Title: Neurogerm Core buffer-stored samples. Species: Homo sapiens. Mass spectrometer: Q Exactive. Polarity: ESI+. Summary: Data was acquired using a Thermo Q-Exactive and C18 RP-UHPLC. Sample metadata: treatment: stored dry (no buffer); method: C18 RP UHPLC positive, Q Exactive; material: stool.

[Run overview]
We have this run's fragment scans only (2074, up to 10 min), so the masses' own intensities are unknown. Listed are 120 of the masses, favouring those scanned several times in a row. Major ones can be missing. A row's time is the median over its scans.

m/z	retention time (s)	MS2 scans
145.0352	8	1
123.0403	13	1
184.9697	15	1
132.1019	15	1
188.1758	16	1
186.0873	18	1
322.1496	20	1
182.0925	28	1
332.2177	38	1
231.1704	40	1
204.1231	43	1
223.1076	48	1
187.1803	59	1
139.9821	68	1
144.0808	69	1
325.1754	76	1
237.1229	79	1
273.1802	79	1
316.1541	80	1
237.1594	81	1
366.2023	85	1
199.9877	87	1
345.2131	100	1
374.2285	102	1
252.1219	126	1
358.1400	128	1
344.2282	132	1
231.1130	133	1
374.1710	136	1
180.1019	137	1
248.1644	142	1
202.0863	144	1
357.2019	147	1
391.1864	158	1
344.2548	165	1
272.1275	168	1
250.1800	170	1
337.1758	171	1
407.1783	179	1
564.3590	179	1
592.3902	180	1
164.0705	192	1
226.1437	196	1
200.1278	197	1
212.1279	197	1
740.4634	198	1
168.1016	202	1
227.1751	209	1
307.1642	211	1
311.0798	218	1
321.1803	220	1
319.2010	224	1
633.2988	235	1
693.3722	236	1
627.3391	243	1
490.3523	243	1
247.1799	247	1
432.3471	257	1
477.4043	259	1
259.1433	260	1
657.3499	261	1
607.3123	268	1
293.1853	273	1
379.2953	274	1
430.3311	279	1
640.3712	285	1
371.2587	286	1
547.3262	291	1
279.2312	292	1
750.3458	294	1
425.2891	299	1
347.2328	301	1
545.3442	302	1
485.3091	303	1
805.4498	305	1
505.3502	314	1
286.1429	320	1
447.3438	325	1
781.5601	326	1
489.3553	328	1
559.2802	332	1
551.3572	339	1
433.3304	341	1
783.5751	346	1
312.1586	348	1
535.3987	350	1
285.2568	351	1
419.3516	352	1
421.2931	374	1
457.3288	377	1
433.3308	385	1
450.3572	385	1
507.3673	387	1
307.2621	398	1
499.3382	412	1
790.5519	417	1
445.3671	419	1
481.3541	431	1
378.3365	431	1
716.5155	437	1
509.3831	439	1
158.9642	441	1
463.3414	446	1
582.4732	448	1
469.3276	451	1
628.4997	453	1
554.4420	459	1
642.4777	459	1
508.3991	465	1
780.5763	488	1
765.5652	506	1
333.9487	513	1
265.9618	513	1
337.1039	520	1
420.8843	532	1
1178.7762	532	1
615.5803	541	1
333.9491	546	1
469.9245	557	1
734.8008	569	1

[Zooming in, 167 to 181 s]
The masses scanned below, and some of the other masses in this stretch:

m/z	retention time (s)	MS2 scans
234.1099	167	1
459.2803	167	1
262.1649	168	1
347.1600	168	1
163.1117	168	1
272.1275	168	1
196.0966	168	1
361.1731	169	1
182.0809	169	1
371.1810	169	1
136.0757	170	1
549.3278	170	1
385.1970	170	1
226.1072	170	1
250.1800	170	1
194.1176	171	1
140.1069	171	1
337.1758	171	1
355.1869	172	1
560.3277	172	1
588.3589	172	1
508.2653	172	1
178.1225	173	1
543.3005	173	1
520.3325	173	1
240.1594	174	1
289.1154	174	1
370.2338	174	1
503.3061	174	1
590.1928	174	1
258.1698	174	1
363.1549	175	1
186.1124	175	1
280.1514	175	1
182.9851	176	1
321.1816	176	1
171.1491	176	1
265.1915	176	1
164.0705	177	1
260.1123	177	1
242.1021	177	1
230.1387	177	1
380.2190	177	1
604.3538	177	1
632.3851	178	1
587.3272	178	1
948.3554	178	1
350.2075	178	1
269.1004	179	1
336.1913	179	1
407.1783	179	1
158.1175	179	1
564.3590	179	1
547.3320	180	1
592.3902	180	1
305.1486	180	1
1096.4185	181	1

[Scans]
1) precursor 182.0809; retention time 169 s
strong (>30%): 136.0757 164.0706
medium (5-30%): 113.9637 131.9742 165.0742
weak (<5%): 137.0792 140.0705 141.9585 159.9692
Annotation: C9H12NO3+; most likely C9H11NO3 as [M+H]+. No structure assigned.

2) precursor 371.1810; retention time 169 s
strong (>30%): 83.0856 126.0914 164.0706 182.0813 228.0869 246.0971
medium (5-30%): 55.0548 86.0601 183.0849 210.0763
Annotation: Peaks explained: 246.0971 C10H16NO6+, 228.0869 C10H14NO5+, 182.0813 C9H12NO3+, 126.0914 C7H12NO+. C17H27N2O7+ fits the precursor's mass; [M+H]+ of C17H26N2O7. Structure not assigned.

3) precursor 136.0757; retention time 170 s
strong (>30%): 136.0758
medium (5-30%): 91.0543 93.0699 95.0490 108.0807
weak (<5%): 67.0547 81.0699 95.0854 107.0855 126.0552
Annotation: Ion formula C8H10NO+; adduct and structure open.

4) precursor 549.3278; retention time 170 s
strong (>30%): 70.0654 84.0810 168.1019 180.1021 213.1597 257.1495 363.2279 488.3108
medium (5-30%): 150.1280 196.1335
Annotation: Tentative formulas, best first: C28H45N4O7+, score 0.13. By mass alone: 150.1280 C10H16N+, 84.0810 C5H10N+, 70.0654 C4H8N+.

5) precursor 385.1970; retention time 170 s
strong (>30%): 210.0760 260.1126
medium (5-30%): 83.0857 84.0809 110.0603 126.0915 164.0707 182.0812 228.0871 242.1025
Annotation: Tentative formulas, best first: C18H29N2O7+, score 0.45. By mass alone: 126.0915 C7H12NO+, 110.0603 C6H8NO+, 84.0809 C5H10N+, 83.0857 C6H11+.

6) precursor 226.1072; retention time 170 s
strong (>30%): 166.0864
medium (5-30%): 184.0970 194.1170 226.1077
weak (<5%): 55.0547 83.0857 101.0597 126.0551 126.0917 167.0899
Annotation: Ion formula C11H16NO4+; adduct and structure open.

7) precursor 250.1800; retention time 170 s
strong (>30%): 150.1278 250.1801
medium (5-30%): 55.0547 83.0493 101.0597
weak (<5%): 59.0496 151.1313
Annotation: Ion formula C15H24NO2+; adduct and structure open.

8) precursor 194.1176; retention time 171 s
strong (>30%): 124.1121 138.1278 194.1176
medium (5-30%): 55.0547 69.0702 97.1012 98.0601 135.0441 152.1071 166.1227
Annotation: Ion formula C11H16NO2+; adduct and structure open.

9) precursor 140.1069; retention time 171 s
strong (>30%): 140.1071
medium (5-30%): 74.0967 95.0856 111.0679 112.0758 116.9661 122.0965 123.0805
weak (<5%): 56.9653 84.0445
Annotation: Ion formula C8H14NO+; adduct and structure open.

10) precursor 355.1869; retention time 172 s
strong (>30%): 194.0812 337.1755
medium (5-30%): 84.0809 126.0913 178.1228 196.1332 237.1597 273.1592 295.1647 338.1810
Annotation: Assigned ions: 337.1755 C17H25N2O5+, 237.1597 C13H21N2O2+, 194.0812 C10H12NO3+, 126.0913 C7H12NO+. C17H27N2O6+; most likely C17H26N2O6 as [M+H]+. No structure assigned.

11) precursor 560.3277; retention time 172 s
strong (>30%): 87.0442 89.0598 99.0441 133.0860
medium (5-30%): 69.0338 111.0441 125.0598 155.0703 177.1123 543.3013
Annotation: Fragments: 133.0860 C6H13O3+, 89.0598 C4H9O2+, 87.0442 C4H7O2+. C24H50NO13+; most likely C24H46O13 as [M+NH4]+. No structure assigned.

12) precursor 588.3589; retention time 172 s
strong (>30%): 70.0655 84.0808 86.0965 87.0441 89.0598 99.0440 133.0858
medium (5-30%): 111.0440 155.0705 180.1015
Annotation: Best ion formula, uncertain: C26H54NO13+. This scan alone may not settle the call.

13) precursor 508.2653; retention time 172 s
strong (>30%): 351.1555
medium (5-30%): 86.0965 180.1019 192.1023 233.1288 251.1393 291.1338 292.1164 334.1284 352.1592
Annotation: Tentative formulas, best first: C25H38N3O8+, score 0.19. By mass alone: 86.0965 C5H12N+.

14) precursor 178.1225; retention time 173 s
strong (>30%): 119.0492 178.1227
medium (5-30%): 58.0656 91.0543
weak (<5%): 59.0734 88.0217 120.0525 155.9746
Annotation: Fragment formulas: 119.0492 C8H7O+, 91.0543 C7H7+, 58.0656 C3H8N+. Ion formula C11H16NO+; adduct and structure open. Likely class: Benzene and substituted derivatives.
Structure candidates for C11H16NO [M]+, most likely first:
- (3-formylphenyl)methyl-trimethylazanium, C[N+](C)(C)Cc1cccc(C=O)c1 (0.34)
- (2-formylphenyl)methyl-trimethylazanium, C[N+](C)(C)Cc1ccccc1C=O (0.27)
- trimethyl(phenacyl)azanium, C[N+](C)(C)CC(=O)c1ccccc1 (0.16)
- (4-formylphenyl)methyl-trimethylazanium, C[N+](C)(C)Cc1ccc(C=O)cc1 (0.04)
- none of these (0.19)

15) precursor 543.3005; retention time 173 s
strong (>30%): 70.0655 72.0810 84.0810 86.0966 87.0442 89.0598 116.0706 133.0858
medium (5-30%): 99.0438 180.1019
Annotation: Elutes with scan 11, and together they fit one molecule, C24H46O13, as [M+NH4]+ there and [M+H]+ here. Without that clue: By mass alone: 116.0706 C5H10NO2+, 89.0598 C4H9O2+, 87.0442 C4H7O2+, 86.0966 C5H12N+, 70.0655 C4H8N+.

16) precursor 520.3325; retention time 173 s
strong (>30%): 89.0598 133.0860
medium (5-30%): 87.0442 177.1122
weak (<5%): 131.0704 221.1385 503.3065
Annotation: Losses: H3N (ammonia) to 503.3065. [M+NH4]+ of undecaethylene glycol (C22H46O12); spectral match. OCCOCCOCCOCCOCCOCCOCCOCCOCCOCCOCCO. Class: Organooxygen compounds.

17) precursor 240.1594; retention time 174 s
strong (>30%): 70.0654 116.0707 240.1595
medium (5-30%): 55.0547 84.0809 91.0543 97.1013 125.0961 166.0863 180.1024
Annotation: Fragment formulas: 125.0961 C8H13O+, 116.0707 C5H10NO2+, 97.1013 C7H13+, 70.0654 C4H8N+. Level 3: related to the [M+H-H2O]+ ion of 3-hydroxylauroyl proline, CCCCCCCCCC(O)CC(=O)N1CCCC1C(=O)O, with -C4H8 (-56.0626 Da). Ion formula C13H22NO3+. The scaffold is a hypothesis.

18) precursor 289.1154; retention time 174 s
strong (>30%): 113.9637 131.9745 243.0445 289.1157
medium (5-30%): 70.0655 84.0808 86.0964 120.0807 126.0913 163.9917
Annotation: By mass alone: 126.0913 C7H12NO+, 120.0807 C8H10N+, 86.0964 C5H12N+, 84.0808 C5H10N+, 70.0655 C4H8N+.

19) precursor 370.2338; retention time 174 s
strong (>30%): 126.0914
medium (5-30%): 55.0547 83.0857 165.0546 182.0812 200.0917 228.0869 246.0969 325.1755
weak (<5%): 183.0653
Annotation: Tentative formulas, best first: C18H32N3O5+, score 0.30. Neutral losses: C2H7N to 325.1755. By mass alone: 126.0914 C7H12NO+, 83.0857 C6H11+, 55.0547 C4H7+.

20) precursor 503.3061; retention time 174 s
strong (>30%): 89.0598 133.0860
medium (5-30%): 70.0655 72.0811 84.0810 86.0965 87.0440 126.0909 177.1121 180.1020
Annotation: Elutes with scan 16, and the two masses fit one molecule, C22H46O12, as [M+NH4]+ there and [M+H]+ here. Going by this scan only: Tentative formulas, best first: C23H43N4O8+, score 0.10. By mass alone: 133.0860 C6H13O3+, 89.0598 C4H9O2+, 86.0965 C5H12N+, 84.0810 C5H10N+, 70.0655 C4H8N+.

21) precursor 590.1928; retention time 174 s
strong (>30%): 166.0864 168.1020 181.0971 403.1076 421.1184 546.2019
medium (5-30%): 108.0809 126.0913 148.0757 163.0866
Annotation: Neutral losses: CO2 to 546.2019. By mass alone: 126.0913 C7H12NO+, 108.0809 C7H10N+.

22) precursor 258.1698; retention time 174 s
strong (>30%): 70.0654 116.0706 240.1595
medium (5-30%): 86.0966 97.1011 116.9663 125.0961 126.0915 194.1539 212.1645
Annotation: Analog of 3-hydroxylauroyl proline (CCCCCCCCCC(O)CC(=O)N1CCCC1C(=O)O); mass difference -56.0626, -C4H8. Ion C13H24NO4+, neutral C13H23NO4. Treat the relationship as a lead only.

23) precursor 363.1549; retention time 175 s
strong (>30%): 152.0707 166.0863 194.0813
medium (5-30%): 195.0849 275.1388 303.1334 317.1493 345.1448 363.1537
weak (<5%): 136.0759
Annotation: Best ion formula, uncertain: C18H23N2O6+.

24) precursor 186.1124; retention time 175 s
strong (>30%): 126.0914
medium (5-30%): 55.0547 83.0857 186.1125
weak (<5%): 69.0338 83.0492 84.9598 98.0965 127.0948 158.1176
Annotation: Ion formula C9H16NO3+; adduct and structure open.

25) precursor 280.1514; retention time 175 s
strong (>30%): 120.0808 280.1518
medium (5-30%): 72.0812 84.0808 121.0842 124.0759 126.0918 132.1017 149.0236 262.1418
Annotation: C13H23NNaO4+; most likely C13H23NO4 as [M+Na]+. No structure assigned. Another ion of the same compound would help confirm this.

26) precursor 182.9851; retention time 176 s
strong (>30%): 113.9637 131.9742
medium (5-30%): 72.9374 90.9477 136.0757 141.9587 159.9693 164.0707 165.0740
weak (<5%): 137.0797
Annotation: Reads as inorganic or metal-containing ion.

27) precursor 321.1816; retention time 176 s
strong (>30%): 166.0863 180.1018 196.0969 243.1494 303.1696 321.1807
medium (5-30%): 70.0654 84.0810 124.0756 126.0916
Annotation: Best ion formula, uncertain: C17H25N2O4+.

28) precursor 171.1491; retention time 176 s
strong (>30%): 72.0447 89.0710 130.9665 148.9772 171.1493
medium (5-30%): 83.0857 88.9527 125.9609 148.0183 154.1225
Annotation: Best ion formula, uncertain: C9H19N2O+.

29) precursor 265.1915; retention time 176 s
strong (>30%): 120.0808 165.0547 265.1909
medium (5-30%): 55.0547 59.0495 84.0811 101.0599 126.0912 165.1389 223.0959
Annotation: By mass alone: 165.1389 C10H17N2+, 120.0808 C8H10N+, 101.0599 C5H9O2+, 84.0811 C5H10N+, 59.0495 C3H7O+.

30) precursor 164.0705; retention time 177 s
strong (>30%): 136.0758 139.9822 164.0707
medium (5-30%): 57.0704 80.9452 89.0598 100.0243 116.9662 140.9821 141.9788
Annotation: Ion formula C9H10NO2+; adduct and structure open. Another ion of the same compound would help confirm this.

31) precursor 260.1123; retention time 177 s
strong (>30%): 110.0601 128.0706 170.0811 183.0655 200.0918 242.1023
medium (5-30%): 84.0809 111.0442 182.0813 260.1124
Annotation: Assigned ions: 242.1023 C11H16NO5+, 200.0918 C9H14NO4+, 128.0706 C6H10NO2+, 110.0601 C6H8NO+. Ion formula C11H18NO6+; adduct and structure open.

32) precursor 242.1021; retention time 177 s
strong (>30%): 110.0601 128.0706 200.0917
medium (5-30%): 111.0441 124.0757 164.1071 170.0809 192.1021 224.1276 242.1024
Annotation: Assigned ions: 200.0917 C9H14NO4+, 128.0706 C6H10NO2+, 110.0601 C6H8NO+. Ion formula C11H16NO5+; adduct and structure open.

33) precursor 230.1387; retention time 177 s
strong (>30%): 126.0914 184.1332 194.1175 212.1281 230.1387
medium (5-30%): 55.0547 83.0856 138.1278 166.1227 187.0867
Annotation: C11H20NO4+; most likely C11H19NO4 as [M+H]+. No structure assigned.

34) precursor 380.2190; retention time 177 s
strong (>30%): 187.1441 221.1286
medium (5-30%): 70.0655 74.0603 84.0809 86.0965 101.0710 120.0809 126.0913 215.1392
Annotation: Peaks explained: 221.1286 C12H17N2O2+, 215.1392 C10H19N2O3+, 187.1441 C9H19N2O2+, 120.0809 C8H10N+, 101.0710 C4H9N2O+, 86.0965 C5H12N+. C19H30N3O5+; most likely C19H29N3O5 as [M+H]+. No structure assigned. Likely class: Polypeptides.
Structure candidates for C19H29N3O5 [M+H]+, most likely first:
- Thr-Ile-Phe, CCC(C)C(NC(=O)C(N)C(C)O)C(=O)NC(Cc1ccccc1)C(=O)O (0.44)
- Thr-Leu-Phe, CC(C)CC(NC(=O)C(N)C(C)O)C(=O)NC(Cc1ccccc1)C(=O)O (0.07)
- none of these (0.49)

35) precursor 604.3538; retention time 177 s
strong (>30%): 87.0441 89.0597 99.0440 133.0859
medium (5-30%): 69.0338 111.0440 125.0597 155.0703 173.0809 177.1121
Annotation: C26H54NO14+; most likely C26H50O14 as [M+NH4]+. No structure assigned.

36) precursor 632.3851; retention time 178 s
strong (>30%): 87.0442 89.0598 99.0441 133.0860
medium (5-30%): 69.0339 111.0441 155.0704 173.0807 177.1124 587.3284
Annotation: Assigned ions: 133.0860 C6H13O3+, 99.0441 C5H7O2+, 89.0598 C4H9O2+, 87.0442 C4H7O2+. Best ion formula, uncertain: C28H58NO14+.

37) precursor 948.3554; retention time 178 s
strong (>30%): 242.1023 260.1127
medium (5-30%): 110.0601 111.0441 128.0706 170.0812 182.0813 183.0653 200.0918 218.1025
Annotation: By mass alone: 170.0812 C8H12NO3+, 128.0706 C6H10NO2+, 111.0441 C6H7O2+, 110.0601 C6H8NO+.

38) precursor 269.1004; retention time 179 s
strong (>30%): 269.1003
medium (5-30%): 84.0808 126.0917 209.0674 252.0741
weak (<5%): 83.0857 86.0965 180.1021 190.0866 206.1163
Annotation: Neutral losses: NH3 to 252.0741. By mass alone: 126.0917 C7H12NO+, 86.0965 C5H12N+, 84.0808 C5H10N+, 83.0857 C6H11+.

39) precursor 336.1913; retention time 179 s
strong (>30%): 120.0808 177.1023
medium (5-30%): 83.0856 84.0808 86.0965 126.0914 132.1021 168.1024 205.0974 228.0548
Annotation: Assigned ions: 205.0974 C11H13N2O2+, 177.1023 C10H13N2O+, 120.0808 C8H10N+, 86.0965 C5H12N+. C17H26N3O4+; most likely C17H25N3O4 as [M+H]+. No structure assigned.
Structure candidates for C17H25N3O4 [M+H]+, most likely first:
- Gly-Phe-Ile, CCC(C)C(NC(=O)C(Cc1ccccc1)NC(=O)CN)C(=O)O (0.14)
- Gly-Phe-Leu, CC(C)CC(NC(=O)C(Cc1ccccc1)NC(=O)CN)C(=O)O (0.13)
- Phe-Gly-Leu, CC(C)CC(NC(=O)CNC(=O)C(N)Cc1ccccc1)C(=O)O (0.04)
- Phe-Gly-Ile, CCC(C)C(NC(=O)CNC(=O)C(N)Cc1ccccc1)C(=O)O (0.03)
- none of these (0.66)

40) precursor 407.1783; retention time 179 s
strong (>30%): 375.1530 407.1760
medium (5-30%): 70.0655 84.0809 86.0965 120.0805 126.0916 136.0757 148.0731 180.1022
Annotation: Neutral losses: CH4O to 375.1530. By mass alone: 136.0757 C8H10NO+, 126.0916 C7H12NO+, 86.0965 C5H12N+, 84.0809 C5H10N+, 70.0655 C4H8N+.

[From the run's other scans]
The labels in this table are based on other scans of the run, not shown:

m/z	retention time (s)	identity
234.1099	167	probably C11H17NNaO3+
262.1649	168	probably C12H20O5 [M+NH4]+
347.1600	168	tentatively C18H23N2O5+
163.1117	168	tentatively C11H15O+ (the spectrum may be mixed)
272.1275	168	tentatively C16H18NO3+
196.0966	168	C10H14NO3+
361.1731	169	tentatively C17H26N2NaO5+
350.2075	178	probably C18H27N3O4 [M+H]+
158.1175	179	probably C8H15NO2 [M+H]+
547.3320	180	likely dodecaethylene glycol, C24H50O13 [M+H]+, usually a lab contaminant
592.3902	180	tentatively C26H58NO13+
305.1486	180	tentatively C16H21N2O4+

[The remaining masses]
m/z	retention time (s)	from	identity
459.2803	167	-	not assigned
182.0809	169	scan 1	probably C9H11NO3 [M+H]+
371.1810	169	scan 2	probably C17H26N2O7 [M+H]+
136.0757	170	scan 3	C8H10NO+
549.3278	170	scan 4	not assigned
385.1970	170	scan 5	not assigned
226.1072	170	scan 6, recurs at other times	C11H16NO4+ (perhaps background, or a peak's tail)
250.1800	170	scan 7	C15H24NO2+
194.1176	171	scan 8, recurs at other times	C11H16NO2+ (perhaps background, or a peak's tail)
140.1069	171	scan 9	C8H14NO+
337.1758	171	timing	probably [M+H-H2O]+ of the molecule that gives 355.1869 (C17H26N2O6)
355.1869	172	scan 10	probably C17H26N2O6 [M+H]+
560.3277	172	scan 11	probably C24H46O13 [M+NH4]+, in a PEG-type series, so probably a contaminant
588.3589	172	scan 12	tentatively C26H54NO13+, in a PEG-type series, so probably a contaminant
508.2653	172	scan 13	not assigned
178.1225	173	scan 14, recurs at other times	C11H16NO+ (perhaps background, or a peak's tail)
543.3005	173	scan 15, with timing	probably [M+H]+ of the molecule that gives 560.3277 (C24H46O13), in a PEG-type series, so probably a contaminant
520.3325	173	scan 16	putatively undecaethylene glycol, C22H46O12 [M+NH4]+, usually a lab contaminant
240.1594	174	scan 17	C13H22NO3+
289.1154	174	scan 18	not assigned
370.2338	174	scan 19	not assigned
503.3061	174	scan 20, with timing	probably [M+H]+ of the molecule that gives 520.3325 (putatively undecaethylene glycol), usually a lab contaminant
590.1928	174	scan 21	not assigned
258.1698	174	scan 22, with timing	probably [M+H]+ of the molecule that gives 280.1514 (C13H23NO4)
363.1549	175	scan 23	tentatively C18H23N2O6+
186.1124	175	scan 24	C9H16NO3+
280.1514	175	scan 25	probably C13H23NO4 [M+Na]+
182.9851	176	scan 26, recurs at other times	probably an inorganic or metal-containing ion (perhaps background, or a peak's tail)
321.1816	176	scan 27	tentatively C17H25N2O4+
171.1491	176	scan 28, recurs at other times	tentatively C9H19N2O+ (perhaps background, or a peak's tail)
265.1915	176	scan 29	not assigned
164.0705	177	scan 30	probably C9H10NO2+
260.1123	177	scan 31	C11H18NO6+
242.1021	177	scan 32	C11H16NO5+
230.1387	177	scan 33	probably C11H19NO4 [M+H]+
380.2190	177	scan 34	probably C19H29N3O5 [M+H]+
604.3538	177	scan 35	probably C26H50O14 [M+NH4]+, in a PEG-type series, so probably a contaminant
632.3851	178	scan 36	tentatively C28H58NO14+, in a PEG-type series, so probably a contaminant
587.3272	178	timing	probably [M+H]+ of the molecule that gives 604.3538 (C26H50O14), in a PEG-type series, so probably a contaminant
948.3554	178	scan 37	not assigned
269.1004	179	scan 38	not assigned
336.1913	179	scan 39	probably C17H25N3O4 [M+H]+
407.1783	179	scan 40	not assigned
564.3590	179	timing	probably [M+NH4]+ of the molecule that gives 547.3320 (likely dodecaethylene glycol), usually a lab contaminant
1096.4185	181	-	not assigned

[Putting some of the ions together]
- At 172 s, 2 masses probably come from one molecule, C17H26N2O6: 355.1869 [M+H]+ and 337.1758 [M+H-H2O]+.
- At 172 s, 2 masses probably come from one molecule, C24H46O13, in a PEG-type series, so probably a contaminant: 560.3277 [M+NH4]+ and 543.3005 [M+H]+.
- At 173 s, 2 masses probably come from one molecule, putatively undecaethylene glycol (C22H46O12), usually a lab contaminant: 520.3325 [M+NH4]+ and 503.3061 [M+H]+.
- At 175 s, 2 masses probably come from one molecule, C13H23NO4: 280.1514 [M+Na]+ and 258.1698 [M+H]+.
- At 177 s, 2 masses probably come from one molecule, C26H50O14, in a PEG-type series, so probably a contaminant: 604.3538 [M+NH4]+ and 587.3272 [M+H]+.
- At 180 s, 2 masses probably come from one molecule, likely dodecaethylene glycol (C24H50O13), usually a lab contaminant: 547.3320 [M+H]+ and 564.3590 [M+NH4]+.